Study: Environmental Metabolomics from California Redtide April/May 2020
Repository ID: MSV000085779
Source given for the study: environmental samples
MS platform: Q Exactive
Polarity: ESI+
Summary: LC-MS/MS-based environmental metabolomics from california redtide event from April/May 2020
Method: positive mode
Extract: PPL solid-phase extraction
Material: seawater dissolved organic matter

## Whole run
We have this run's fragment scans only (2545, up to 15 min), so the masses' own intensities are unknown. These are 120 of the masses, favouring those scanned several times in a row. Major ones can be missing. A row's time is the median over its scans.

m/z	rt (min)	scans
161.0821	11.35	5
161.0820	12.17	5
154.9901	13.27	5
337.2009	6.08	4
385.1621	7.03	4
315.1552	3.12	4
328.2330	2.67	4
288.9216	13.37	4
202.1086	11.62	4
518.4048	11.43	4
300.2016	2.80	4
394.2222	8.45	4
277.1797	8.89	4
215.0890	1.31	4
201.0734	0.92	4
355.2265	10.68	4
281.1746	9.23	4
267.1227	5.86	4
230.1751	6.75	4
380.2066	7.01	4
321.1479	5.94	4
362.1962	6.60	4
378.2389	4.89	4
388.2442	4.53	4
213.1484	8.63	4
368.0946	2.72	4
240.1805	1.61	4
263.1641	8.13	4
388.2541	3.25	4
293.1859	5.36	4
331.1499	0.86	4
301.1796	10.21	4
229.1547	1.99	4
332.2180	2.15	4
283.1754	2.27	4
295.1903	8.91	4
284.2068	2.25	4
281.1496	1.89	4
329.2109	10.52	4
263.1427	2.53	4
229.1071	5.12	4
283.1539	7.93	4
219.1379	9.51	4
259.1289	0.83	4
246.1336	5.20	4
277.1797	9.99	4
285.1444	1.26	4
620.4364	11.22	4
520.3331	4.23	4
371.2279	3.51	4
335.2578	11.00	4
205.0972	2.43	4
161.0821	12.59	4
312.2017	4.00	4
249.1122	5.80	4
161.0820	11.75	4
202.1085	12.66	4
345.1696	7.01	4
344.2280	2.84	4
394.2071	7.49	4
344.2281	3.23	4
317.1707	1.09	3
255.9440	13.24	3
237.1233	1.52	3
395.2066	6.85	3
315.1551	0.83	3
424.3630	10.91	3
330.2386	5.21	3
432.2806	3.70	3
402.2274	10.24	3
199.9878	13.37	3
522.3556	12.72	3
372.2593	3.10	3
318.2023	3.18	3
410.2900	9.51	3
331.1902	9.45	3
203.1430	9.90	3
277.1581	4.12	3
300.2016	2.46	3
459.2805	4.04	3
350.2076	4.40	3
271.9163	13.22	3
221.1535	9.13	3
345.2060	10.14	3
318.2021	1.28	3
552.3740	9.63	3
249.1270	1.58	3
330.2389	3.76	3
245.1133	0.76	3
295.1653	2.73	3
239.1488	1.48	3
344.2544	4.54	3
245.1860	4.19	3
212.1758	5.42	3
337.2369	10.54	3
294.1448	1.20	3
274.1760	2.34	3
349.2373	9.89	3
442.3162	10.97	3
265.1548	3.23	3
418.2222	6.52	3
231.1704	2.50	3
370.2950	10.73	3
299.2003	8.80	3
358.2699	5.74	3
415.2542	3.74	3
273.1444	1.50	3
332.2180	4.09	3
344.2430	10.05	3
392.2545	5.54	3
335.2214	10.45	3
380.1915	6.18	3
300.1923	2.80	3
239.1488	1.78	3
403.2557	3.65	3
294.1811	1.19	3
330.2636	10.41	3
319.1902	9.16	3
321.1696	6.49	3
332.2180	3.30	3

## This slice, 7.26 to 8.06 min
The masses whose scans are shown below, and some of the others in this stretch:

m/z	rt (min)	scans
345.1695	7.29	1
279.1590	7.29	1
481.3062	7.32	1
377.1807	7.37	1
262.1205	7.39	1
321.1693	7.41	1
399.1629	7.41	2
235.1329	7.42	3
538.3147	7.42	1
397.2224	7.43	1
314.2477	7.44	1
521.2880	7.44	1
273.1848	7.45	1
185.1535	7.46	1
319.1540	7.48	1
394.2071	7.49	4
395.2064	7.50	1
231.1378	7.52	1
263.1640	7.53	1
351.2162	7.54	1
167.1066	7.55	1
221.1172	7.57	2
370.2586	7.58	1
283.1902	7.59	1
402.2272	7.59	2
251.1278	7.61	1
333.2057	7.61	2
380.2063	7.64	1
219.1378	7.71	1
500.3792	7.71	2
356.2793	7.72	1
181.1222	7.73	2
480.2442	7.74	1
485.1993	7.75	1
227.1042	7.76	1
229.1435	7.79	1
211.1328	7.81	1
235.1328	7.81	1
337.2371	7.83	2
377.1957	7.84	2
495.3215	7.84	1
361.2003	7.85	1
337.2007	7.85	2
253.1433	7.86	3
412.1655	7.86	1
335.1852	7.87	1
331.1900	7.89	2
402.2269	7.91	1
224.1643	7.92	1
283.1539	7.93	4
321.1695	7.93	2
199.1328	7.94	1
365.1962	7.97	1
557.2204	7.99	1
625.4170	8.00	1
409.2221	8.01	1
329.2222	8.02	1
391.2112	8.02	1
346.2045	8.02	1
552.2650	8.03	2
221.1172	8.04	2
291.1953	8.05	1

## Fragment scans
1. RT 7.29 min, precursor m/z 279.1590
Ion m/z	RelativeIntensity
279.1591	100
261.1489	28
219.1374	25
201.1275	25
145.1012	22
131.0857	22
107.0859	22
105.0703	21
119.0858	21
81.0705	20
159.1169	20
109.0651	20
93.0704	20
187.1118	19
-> Fragments: 261.1489 C16H21O3+, 219.1374 C14H19O2+, 201.1275 C14H17O+. Likely formula C16H22O4 ([M+H]+, ion C16H23O4+). Confidence 0.88.

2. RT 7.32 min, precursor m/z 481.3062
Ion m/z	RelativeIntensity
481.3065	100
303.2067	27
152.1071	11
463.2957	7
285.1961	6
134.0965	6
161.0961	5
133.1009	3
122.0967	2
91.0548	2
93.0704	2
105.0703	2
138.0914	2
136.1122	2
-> Composition C29H41N2O4+; not identified further. Confidence 0.98.

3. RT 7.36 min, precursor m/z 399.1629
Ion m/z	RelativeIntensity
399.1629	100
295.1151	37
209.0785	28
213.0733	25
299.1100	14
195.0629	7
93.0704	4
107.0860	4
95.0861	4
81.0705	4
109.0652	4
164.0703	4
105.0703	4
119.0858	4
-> Fragment formulas: 295.1151 C13H20NaO6+, 213.0733 C8H14NaO5+, 209.0785 C9H14NaO4+. Likely formula C17H28O9 ([M+Na]+, ion C17H28NaO9+). Confidence 0.98. Likely class: Carboxylic acids and derivatives.
Ranked candidates for C17H28O9 [M+Na]+:
  COC(=O)CC(C)OC(=O)CC(C)OC(=O)CC(C)OC(=O)CC(C)O (in silico): 15%
  something else: 85%

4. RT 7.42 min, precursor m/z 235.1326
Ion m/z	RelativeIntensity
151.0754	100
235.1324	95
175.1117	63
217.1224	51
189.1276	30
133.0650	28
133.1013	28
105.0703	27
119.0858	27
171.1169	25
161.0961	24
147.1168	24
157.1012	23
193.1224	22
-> Assigned product ions: 217.1224 C14H17O2+, 189.1276 C13H17O+, 175.1117 C12H15O+, 151.0754 C9H11O2+. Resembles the [M+H-H2O]+ spectrum of artemisinin (CC1CCC2C(C)C(=O)OC3OC4(C)CCC1C32OO4, m/z 265.1434); the precursor differs by -CH2O. That gives C14H19O3+. The link is tentative.

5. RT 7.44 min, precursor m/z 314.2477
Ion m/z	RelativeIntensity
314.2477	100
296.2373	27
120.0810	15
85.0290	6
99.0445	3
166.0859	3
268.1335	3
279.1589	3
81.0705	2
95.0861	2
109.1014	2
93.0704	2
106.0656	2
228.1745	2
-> Fragment formulas: 296.2373 C21H30N+, 120.0810 C8H10N+, 109.1014 C8H13+, 95.0861 C7H11+, 93.0704 C7H9+, 81.0705 C6H9+. Best ion formula, uncertain: C21H32NO+. Confidence 0.79.

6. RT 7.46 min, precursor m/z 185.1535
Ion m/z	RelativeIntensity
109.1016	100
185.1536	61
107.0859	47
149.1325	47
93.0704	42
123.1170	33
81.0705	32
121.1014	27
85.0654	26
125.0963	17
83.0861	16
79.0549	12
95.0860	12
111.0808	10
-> Assigned ions: 109.1016 C8H13+, 107.0859 C8H11+. Likely formula C11H20O2 ([M+H]+, ion C11H21O2+). Confidence 0.89.

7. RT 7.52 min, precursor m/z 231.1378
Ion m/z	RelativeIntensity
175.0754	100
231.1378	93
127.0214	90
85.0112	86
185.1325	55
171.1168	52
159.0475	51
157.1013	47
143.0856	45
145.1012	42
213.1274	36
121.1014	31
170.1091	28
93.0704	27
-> Assigned ions: 213.1274 C15H17O+, 185.1325 C14H17+, 175.0754 C11H11O2+, 171.1168 C13H15+, 157.1013 C12H13+, 143.0856 C11H11+. Composition C15H19O2+; not identified further. Confidence 1.00.

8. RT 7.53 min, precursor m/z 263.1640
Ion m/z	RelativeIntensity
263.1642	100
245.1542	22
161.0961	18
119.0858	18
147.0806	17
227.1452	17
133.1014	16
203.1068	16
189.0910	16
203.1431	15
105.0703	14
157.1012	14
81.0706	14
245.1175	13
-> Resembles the [M+H]+ spectrum of 8-[3-oxo-2-[(E)-pent-2-enyl]cyclopenten-1-yl]octanoic acid (CCC=CCC1=C(CCCCCCCC(=O)O)CCC1=O, m/z 293.2111); the precursor differs by -C2H6. Likely C16H22O3, observed as [M+H]+. Treat the relationship as a lead only.

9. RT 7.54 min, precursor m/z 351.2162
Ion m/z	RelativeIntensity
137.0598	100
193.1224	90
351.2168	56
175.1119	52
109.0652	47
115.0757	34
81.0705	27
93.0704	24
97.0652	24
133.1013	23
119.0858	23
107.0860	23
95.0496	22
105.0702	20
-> Fragments: 193.1224 C12H17O2+, 175.1119 C12H15O+, 137.0598 C8H9O2+, 115.0757 C6H11O2+, 109.0652 C7H9O+, 81.0705 C6H9+. Likely formula C20H30O5 ([M+H]+, ion C20H31O5+). Confidence 0.73.

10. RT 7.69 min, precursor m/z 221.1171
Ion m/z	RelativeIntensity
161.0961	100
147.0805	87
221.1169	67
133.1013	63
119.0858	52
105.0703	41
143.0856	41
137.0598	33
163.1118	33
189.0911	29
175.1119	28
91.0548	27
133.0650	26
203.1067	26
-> Peaks explained: 161.0961 C11H13O+, 147.0805 C10H11O+, 119.0858 C9H11+, 105.0703 C8H9+. Composition C13H17O3+; not identified further. Confidence 1.00.

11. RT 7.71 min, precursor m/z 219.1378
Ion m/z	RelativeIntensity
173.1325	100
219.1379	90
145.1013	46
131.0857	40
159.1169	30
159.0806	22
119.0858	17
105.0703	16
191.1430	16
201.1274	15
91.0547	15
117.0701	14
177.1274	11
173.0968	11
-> Assigned ions: 173.1325 C13H17+, 159.1169 C12H15+. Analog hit: parthenolide | C=C1C(=O)OC2C1CCC(C)=CCCC1(C)OC21 | [M+H-H2O]+ | delta -12.0000 | -C. That gives C14H19O2+. Treat the relationship as a lead only.

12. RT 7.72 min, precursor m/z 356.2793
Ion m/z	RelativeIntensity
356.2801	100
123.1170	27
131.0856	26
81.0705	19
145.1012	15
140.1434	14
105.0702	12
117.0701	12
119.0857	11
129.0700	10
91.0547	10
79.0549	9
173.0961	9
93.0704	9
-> Fragment formulas: 140.1434 C9H18N+, 123.1170 C9H15+, 119.0857 C9H11+, 117.0701 C9H9+, 105.0702 C8H9+, 81.0705 C6H9+. Composition C20H38NO4+; not identified further. Confidence 0.91.

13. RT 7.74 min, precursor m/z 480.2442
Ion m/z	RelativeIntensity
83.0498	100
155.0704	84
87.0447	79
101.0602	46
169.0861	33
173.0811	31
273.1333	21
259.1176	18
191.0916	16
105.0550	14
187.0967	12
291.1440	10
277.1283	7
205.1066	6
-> Fragment formulas: 155.0704 C8H11O3+, 87.0447 C4H7O2+, 83.0498 C5H7O+. Likely formula C21H34O11 ([M+NH4]+, ion C21H38NO11+). Confidence 0.99. Likely class: Carboxylic acids and derivatives.

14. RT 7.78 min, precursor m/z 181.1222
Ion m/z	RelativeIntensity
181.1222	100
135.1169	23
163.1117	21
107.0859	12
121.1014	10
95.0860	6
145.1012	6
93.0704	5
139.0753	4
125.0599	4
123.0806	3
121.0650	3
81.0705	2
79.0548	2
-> The precursor loses H2O (water) to 163.1117, CH2O2 (formic acid (or H2O + CO)) to 135.1169, C3H6O2 (methyl acetate or propionic acid) to 107.0859. C11H16O2, seen as [M+H]+. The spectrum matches Dihydroactinidiolide, O=C1C=C2C(C)(C)CCCC2(C)O1 (MSI level 2).

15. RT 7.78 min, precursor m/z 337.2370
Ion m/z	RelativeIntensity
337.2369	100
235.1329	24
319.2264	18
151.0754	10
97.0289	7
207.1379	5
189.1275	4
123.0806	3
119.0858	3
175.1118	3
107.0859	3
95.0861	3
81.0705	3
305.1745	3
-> Fragment formulas: 319.2264 C20H31O3+, 235.1329 C14H19O3+, 151.0754 C9H11O2+. Composition C20H33O4+; not identified further. Confidence 0.98.

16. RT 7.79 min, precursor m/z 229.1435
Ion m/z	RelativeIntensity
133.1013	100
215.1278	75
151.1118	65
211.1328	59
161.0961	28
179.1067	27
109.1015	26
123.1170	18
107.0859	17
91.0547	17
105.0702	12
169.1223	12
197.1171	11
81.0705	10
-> Likely formula C12H20O4 ([M+H]+, ion C12H21O4+). Confidence 0.98.

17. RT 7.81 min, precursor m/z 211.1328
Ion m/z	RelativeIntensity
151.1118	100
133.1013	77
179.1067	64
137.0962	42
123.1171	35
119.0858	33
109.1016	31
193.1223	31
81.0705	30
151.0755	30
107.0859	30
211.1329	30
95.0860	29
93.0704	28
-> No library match. No formula scored well. Precursor loses H2O to 193.1223, CH4O to 179.1067, C2H4O2 to 151.1118. Fragments with one fitting formula: 151.1118 C10H15O+, 137.0962 C9H13O+, 123.1171 C9H15+, 119.0858 C9H11+, 109.1016 C8H13+.

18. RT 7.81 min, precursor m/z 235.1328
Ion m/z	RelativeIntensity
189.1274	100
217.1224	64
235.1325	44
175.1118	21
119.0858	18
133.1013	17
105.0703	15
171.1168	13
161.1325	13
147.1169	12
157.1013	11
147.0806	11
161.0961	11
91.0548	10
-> Assigned ions: 217.1224 C14H17O2+, 189.1274 C13H17O+, 175.1118 C12H15O+, 171.1168 C13H15+, 119.0858 C9H11+, 105.0703 C8H9+. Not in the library, but it fragments like Damsin (C=C1C(=O)OC2C1CCC(C)C1CCC(=O)C12C) offset by -14.0157 = -CH2. So [M+H]+ of C14H18O3. Most simply one CH2 fewer (demethylated form or lower homolog), position undetermined. The scaffold is a hypothesis.

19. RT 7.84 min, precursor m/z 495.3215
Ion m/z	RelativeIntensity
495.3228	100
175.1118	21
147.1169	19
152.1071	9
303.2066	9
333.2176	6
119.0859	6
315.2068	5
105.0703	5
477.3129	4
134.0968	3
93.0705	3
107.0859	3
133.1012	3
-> Fragments: 175.1118 C12H15O+, 147.1169 C11H15+. Composition C30H43N2O4+; not identified further. Confidence 0.99.

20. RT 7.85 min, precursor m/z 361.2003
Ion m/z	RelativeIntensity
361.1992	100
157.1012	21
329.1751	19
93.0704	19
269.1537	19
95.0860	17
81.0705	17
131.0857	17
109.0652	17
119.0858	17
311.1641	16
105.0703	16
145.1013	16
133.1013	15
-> Assigned ions: 329.1751 C20H25O4+, 157.1012 C12H13+, 93.0704 C7H9+. Composition C21H29O5+; not identified further. Confidence 1.00.

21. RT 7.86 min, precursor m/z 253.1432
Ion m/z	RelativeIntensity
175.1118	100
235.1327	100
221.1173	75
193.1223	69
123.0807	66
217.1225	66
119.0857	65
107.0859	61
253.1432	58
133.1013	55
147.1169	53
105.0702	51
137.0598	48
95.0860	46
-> Assigned product ions: 235.1327 C14H19O3+, 221.1173 C13H17O3+, 175.1118 C12H15O+. Composition C14H21O4+; not identified further. Confidence 1.00.

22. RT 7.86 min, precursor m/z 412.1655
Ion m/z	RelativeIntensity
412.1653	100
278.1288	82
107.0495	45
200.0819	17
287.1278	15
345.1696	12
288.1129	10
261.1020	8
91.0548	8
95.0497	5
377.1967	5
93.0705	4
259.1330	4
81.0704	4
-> Marker ions: 107.0495 hydroxybenzyl. C25H21N3O3, [M+H]+: Coelenteramide or an isomer (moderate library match). O=C(Cc1ccc(O)cc1)Nc1ncc(-c2ccc(O)cc2)nc1Cc1ccccc1

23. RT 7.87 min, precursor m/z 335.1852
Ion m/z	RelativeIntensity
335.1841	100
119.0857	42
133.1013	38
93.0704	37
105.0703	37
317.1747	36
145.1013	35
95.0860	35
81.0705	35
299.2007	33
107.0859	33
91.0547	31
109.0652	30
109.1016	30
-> Assigned product ions: 317.1747 C19H25O4+, 119.0857 C9H11+, 105.0703 C8H9+, 93.0704 C7H9+. Composition C19H27O5+; not identified further. Confidence 0.99.

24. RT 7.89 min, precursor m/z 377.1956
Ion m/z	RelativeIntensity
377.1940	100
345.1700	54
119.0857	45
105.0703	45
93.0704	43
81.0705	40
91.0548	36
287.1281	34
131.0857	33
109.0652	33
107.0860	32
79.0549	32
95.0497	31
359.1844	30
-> Peaks explained: 345.1700 C20H25O5+, 119.0857 C9H11+, 105.0703 C8H9+. Composition C21H29O6+; not identified further. Confidence 1.00.

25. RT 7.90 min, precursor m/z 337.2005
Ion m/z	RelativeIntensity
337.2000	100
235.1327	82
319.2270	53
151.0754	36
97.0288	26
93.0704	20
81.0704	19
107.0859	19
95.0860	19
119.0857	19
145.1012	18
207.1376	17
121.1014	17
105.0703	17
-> Assigned ions: 235.1327 C14H19O3+, 151.0754 C9H11O2+. Composition C19H29O5+; not identified further. Confidence 1.00.

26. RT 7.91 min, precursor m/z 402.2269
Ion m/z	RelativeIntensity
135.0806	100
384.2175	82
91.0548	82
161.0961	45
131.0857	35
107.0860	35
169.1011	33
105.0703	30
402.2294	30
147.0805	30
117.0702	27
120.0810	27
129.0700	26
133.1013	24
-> Peaks explained: 384.2175 C23H30NO4+, 91.0548 C7H7+. Composition C23H32NO5+; not identified further. Confidence 0.97.

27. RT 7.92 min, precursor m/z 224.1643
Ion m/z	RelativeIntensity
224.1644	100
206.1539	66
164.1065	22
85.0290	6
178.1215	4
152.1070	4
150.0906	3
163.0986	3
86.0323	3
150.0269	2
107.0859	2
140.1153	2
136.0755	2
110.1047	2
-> Peaks explained: 206.1539 C13H20NO+, 164.1065 C10H14NO+, 152.1070 C9H14NO+, 85.0290 C4H5O2+. Composition C13H22NO2+; not identified further. Confidence 0.99.

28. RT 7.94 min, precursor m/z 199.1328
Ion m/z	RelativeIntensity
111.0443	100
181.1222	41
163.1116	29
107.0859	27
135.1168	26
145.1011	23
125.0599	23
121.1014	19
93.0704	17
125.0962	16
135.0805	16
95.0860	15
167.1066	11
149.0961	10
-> Peaks explained: 181.1222 C11H17O2+, 163.1116 C11H15O+, 111.0443 C6H7O2+, 107.0859 C8H11+. Likely formula C11H18O3 ([M+H]+, ion C11H19O3+). Confidence 0.94.

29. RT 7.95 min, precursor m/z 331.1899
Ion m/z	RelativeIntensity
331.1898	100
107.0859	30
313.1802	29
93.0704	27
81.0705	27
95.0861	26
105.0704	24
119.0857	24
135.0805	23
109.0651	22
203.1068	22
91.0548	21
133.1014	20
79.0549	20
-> Fragment formulas: 107.0859 C8H11+, 95.0861 C7H11+, 93.0704 C7H9+, 81.0705 C6H9+. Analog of 4-Androsten-11beta-ol-3,17-dione (CC12CC(O)C3C(CCC4=CC(=O)CCC43C)C1CCC2=O); mass difference +27.9949, +CO. Ion C20H27O4+, neutral C20H26O4. The scaffold is a hypothesis.

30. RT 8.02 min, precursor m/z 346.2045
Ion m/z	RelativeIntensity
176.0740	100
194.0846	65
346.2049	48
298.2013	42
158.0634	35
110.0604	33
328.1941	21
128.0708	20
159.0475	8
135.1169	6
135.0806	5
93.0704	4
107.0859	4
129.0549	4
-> Assigned product ions: 328.1941 C17H30NO3S+, 298.2013 C16H28NO4+, 194.0846 C7H16NO3S+, 176.0740 C7H14NO2S+, 158.0634 C7H12NOS+, 110.0604 C6H8NO+. Best ion formula, uncertain: C17H32NO4S+. Confidence 0.87.

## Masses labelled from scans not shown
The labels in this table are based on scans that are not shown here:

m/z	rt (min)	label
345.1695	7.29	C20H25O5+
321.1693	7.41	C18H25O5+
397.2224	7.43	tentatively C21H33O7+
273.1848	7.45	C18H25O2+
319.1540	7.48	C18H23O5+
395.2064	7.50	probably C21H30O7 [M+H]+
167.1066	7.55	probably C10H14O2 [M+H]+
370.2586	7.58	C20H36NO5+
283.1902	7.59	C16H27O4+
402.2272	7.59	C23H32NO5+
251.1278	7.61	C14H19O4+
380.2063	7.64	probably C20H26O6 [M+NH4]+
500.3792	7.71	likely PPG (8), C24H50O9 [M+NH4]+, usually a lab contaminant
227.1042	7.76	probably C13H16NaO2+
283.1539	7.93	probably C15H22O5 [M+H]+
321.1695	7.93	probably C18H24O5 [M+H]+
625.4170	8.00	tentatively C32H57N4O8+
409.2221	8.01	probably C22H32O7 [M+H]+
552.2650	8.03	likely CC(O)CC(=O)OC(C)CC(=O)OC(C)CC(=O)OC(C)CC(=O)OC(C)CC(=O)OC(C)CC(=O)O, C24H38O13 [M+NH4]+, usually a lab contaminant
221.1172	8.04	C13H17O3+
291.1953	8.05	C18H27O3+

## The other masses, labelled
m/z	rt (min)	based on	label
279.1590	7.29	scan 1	probably C16H22O4 [M+H]+
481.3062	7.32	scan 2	C29H41N2O4+
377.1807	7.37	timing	probably [M+H]+ of the molecule that gives 399.1629 (C17H28O9)
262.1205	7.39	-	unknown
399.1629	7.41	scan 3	probably C17H28O9 [M+Na]+
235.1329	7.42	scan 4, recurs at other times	C14H19O3+ (perhaps background, or a peak's tail)
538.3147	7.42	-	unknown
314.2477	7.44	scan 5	tentatively C21H32NO+
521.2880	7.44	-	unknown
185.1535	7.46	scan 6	probably C11H20O2 [M+H]+
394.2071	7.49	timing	probably [M+NH4]+ of the molecule that gives 399.1629 (C17H28O9)
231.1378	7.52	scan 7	C15H19O2+
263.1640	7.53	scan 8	probably C16H22O3 [M+H]+
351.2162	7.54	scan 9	probably C20H30O5 [M+H]+
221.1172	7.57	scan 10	C13H17O3+
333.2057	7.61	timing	probably [M+H-H2O]+ of the molecule that gives 351.2162 (C20H30O5)
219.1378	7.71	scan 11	C14H19O2+
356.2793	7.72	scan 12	C20H38NO4+
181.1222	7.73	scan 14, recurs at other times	putatively Dihydroactinidiolide, C11H16O2 [M+H]+ (perhaps background, or a peak's tail)
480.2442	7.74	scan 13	probably C21H34O11 [M+NH4]+
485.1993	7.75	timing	probably [M+Na]+ of the molecule that gives 480.2442 (C21H34O11)
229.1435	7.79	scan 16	probably C12H20O4 [M+H]+
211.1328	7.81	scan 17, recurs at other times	unknown (perhaps background, or a peak's tail)
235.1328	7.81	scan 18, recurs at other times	probably C14H18O3 [M+H]+ (perhaps background, or a peak's tail)
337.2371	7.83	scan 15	C20H33O4+
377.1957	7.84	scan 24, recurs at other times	C21H29O6+ (perhaps background, or a peak's tail)
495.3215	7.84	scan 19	C30H43N2O4+
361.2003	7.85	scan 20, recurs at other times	C21H29O5+ (perhaps background, or a peak's tail)
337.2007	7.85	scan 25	C19H29O5+
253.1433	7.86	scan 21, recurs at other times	C14H21O4+ (perhaps background, or a peak's tail)
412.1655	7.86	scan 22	tentatively Coelenteramide or an isomer, C25H21N3O3 [M+H]+
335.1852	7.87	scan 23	C19H27O5+
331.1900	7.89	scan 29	C20H27O4+
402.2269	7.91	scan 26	C23H32NO5+
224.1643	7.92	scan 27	C13H22NO2+
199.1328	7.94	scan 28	probably C11H18O3 [M+H]+
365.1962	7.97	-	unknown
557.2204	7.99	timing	probably [M+Na]+ of the molecule that gives 552.2650 (C24H38O13), usually a lab contaminant
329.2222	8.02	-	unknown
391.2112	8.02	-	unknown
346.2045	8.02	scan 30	tentatively C17H32NO4S+

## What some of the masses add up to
- At 7.41 min, 3 masses probably come from one molecule, C17H28O9: 399.1629 [M+Na]+, 377.1807 [M+H]+ and 394.2071 [M+NH4]+.
- At 7.54 min, 2 masses probably come from one molecule, C20H30O5: 351.2162 [M+H]+ and 333.2057 [M+H-H2O]+.
- At 7.74 min, 2 masses probably come from one molecule, C21H34O11: 480.2442 [M+NH4]+ and 485.1993 [M+Na]+.
- At 8.03 min, 2 masses probably come from one molecule, likely CC(O)CC(=O)OC(C)CC(=O)OC(C)CC(=O)OC(C)CC(=O)OC(C)CC(=O)OC(C)CC(=O)O (C24H38O13), usually a lab contaminant: 552.2650 [M+NH4]+ and 557.2204 [M+Na]+.